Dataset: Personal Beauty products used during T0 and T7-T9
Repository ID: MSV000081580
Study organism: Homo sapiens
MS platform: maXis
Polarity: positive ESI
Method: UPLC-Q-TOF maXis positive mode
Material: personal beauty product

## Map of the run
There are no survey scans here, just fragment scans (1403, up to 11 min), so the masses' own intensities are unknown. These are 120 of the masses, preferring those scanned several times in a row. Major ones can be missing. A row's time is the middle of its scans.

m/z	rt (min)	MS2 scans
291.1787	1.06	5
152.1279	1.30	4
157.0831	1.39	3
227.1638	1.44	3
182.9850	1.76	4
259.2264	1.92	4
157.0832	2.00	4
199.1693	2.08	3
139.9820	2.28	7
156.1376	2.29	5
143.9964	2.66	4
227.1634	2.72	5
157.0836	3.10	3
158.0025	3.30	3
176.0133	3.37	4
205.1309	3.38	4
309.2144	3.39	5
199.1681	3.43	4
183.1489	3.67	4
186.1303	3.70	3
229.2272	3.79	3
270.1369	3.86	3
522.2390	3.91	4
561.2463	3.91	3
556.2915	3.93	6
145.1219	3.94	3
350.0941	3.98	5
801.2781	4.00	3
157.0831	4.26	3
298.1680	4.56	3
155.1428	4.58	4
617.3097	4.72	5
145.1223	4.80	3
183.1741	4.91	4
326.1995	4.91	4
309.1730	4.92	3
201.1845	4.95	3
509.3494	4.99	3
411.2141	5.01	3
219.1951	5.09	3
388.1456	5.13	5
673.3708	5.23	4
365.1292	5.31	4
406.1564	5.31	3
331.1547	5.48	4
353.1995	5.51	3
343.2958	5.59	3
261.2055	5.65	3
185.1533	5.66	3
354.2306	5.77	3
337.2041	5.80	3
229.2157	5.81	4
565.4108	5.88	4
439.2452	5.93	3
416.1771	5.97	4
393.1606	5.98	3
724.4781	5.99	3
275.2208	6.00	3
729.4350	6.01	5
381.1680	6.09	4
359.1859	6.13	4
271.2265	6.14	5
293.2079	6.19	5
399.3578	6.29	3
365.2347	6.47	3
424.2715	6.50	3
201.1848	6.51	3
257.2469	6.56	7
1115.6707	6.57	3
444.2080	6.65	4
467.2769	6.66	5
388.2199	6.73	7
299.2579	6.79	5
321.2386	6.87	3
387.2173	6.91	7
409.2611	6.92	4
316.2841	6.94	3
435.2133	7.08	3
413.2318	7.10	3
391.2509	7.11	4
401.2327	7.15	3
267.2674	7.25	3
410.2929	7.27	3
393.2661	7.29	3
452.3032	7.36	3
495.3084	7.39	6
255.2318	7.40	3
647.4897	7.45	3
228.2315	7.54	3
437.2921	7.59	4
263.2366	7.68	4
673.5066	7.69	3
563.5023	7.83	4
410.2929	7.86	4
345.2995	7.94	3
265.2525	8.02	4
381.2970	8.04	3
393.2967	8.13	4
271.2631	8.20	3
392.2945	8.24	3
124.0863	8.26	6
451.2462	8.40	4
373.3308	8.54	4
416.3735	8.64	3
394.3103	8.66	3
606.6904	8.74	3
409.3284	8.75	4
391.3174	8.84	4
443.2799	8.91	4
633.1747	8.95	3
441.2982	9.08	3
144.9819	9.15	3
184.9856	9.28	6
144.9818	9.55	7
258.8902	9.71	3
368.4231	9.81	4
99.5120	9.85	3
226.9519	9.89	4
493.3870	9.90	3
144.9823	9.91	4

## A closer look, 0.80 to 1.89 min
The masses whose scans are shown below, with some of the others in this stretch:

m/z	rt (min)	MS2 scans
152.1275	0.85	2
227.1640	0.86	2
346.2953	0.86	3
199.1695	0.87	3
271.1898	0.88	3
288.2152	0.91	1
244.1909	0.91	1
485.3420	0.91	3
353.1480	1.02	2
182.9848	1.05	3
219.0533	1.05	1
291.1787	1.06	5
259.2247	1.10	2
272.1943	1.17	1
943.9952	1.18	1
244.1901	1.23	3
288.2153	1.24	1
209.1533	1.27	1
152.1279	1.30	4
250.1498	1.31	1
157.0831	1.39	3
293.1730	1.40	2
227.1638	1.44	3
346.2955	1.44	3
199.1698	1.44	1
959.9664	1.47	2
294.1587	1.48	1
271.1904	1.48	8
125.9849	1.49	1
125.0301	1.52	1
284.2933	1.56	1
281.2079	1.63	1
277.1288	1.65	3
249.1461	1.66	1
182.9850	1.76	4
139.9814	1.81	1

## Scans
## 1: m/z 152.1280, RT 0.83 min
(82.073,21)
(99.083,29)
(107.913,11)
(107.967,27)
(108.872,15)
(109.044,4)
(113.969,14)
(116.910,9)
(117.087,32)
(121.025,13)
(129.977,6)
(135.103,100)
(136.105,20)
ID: Ion formula C6H18NO3+; adduct and structure open. This scan alone may not settle the call. Some main peaks are unassigned, so the spectrum may be mixed.

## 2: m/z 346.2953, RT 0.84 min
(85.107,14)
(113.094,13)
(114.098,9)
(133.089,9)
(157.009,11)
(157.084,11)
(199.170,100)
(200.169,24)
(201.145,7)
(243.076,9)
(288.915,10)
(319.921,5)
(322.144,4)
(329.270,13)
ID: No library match. Ranked ion formulas (unconfirmed): C19H40NO4+ 0.38. Neutral losses: NH3 to 329.270.

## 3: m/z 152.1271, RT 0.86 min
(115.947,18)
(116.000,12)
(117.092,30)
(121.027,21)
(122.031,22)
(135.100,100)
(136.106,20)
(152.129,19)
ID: Ion formula C6H18NO3+; adduct and structure open. This scan alone may not settle the call.

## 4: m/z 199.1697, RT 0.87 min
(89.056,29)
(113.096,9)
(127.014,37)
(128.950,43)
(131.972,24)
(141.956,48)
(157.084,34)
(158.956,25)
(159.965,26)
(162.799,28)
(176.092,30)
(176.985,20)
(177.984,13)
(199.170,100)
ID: Ion formula probably C12H23O2+. The call may need more than this one scan. Some main peaks are unassigned, so the spectrum may be mixed.

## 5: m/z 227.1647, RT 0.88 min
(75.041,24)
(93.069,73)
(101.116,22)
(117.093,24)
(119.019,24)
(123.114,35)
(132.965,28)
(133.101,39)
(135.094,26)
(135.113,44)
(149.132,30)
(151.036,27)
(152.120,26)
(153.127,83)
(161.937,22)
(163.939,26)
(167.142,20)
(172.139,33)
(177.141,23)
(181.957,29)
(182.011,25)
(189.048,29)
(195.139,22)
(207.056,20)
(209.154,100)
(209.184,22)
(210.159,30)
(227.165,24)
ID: [M+H]+ of C13H22O3; a weak lead is Methyl dihydrojasmonate, CCCCCC1C(=O)CCC1CC(=O)OC or something close to it. Some main peaks are unassigned, so the spectrum may be mixed.

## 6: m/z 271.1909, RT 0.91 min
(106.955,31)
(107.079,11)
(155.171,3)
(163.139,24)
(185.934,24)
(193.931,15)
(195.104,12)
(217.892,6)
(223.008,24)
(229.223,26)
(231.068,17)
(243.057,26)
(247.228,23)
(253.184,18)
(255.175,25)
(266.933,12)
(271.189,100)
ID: Ion formula probably C15H27O4+. This ion alone may not settle the call. Some main peaks are unassigned, so the spectrum may be mixed.

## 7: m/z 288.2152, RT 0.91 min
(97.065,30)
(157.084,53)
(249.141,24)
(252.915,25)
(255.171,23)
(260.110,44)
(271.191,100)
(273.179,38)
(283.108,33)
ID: Ion formula probably C15H30NO4+. Some main peaks are unassigned, so the spectrum may be mixed.

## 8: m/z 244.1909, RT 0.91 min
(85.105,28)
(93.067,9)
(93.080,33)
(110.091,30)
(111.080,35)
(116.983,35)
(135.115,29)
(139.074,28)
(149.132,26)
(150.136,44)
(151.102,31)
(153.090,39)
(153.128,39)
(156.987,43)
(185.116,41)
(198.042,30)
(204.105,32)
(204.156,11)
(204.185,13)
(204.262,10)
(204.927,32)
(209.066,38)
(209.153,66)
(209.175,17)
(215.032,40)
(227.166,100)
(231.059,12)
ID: Comes out with scan 5, and the two masses fit one molecule, C13H22O3, as [M+H]+ there and [M+NH4]+ here. The ion is then C13H26NO3+.

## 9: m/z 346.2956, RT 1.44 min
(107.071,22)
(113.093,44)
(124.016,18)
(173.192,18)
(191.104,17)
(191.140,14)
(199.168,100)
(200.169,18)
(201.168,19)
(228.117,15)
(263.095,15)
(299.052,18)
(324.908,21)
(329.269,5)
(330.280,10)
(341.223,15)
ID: Ion formula probably C19H40NO4+. Some main peaks are unassigned, so the spectrum may be mixed.

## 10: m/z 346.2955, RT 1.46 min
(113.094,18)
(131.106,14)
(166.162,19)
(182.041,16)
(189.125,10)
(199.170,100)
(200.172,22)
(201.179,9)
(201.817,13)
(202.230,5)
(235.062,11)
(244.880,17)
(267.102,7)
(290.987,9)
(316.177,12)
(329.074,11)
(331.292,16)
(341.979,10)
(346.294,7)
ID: Ion formula probably C19H40NO4+. This scan alone may not settle the call. Some main peaks are unassigned, so the spectrum may be mixed.

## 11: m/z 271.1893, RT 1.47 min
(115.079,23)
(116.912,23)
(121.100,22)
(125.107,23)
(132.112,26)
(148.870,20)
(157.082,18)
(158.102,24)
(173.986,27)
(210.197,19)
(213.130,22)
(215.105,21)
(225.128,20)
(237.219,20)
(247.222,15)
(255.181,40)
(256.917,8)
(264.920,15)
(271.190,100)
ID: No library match. No formula scored well. Small ions: 125.107 C7H13N2+.

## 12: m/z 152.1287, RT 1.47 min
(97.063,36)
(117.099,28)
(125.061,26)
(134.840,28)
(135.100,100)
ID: Ion formula probably C6H18NO3+. Some main peaks are unassigned, so the spectrum may be mixed.

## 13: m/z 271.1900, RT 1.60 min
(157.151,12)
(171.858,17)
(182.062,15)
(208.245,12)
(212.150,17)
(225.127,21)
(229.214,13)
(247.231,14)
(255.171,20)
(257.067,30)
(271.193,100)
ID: Ion formula probably C15H27O4+. This ion alone may not settle the call. Some main peaks are unassigned, so the spectrum may be mixed.

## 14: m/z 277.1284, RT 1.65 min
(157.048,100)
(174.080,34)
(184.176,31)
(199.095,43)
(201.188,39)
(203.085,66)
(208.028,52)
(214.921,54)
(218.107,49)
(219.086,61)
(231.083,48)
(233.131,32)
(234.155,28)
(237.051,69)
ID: Ion formula probably C12H21O7+. This scan alone may not settle the call. Some main peaks are unassigned, so the spectrum may be mixed.

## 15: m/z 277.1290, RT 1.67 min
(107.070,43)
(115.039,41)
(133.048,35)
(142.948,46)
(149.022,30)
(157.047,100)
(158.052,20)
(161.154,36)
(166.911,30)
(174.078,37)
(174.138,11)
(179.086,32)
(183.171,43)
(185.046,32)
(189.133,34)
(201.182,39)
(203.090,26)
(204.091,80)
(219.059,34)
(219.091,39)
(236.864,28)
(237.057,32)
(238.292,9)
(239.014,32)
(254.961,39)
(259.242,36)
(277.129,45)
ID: Ion formula probably C12H21O7+. Some main peaks are unassigned, so the spectrum may be mixed.

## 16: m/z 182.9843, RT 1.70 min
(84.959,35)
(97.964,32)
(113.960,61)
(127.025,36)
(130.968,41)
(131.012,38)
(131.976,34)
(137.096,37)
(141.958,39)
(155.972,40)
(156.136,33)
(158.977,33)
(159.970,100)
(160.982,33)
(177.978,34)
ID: Likely inorganic or metal-containing ion. This scan alone may not settle the call. Confidence 0.78.

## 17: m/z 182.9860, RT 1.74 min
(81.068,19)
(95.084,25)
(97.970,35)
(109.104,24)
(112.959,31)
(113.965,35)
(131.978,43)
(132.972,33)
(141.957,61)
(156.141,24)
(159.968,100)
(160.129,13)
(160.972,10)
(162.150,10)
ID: Likely inorganic or metal-containing ion. Confidence 0.80.

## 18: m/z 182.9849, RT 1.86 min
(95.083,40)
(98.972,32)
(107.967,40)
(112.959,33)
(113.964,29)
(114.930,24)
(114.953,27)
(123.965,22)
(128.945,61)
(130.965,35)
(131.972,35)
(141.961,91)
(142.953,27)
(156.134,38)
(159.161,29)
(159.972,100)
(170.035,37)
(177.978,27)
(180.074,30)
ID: Likely inorganic or metal-containing ion. This scan alone may not settle the call. Confidence 0.78.

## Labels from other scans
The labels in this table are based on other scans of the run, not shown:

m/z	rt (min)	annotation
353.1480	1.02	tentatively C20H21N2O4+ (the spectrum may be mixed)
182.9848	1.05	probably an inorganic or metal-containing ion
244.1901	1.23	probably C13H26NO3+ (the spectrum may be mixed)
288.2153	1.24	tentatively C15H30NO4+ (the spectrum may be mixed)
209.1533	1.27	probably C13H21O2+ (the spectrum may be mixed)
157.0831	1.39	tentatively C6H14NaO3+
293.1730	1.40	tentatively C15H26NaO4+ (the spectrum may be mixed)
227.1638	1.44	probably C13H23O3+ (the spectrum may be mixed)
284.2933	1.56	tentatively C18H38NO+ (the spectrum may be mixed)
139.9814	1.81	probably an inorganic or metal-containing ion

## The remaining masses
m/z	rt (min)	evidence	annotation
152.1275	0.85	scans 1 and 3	probably C6H18NO3+ (the spectrum may be mixed)
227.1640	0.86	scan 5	tentatively Methyl dihydrojasmonate or an isomer, C13H22O3 [M+H]+ (the spectrum may be mixed)
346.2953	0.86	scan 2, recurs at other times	not assigned (perhaps background, or a peak's tail)
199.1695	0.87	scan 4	tentatively C12H23O2+ (the spectrum may be mixed)
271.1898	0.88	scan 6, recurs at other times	tentatively C15H27O4+ (the spectrum may be mixed) (perhaps background, or a peak's tail)
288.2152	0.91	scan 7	tentatively C15H30NO4+ (the spectrum may be mixed)
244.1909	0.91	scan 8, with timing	probably [M+NH4]+ of the molecule that gives 227.1640 (tentatively Methyl dihydrojasmonate or an isomer)
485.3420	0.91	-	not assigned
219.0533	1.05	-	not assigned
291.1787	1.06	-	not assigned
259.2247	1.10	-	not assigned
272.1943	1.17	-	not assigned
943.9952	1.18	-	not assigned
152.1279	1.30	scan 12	tentatively C6H18NO3+ (the spectrum may be mixed)
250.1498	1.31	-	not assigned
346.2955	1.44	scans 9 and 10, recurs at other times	tentatively C19H40NO4+ (the spectrum may be mixed) (perhaps background, or a peak's tail)
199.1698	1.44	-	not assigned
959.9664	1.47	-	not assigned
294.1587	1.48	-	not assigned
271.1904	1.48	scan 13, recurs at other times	tentatively C15H27O4+ (the spectrum may be mixed) (perhaps background, or a peak's tail)
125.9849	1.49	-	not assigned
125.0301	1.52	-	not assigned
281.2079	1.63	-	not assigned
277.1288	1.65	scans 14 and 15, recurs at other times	tentatively C12H21O7+ (the spectrum may be mixed) (perhaps background, or a peak's tail)
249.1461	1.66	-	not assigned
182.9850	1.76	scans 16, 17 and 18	probably an inorganic or metal-containing ion

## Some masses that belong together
- At 0.86 min, 2 masses probably come from one molecule, tentatively Methyl dihydrojasmonate or an isomer (C13H22O3): 227.1640 [M+H]+ and 244.1909 [M+NH4]+.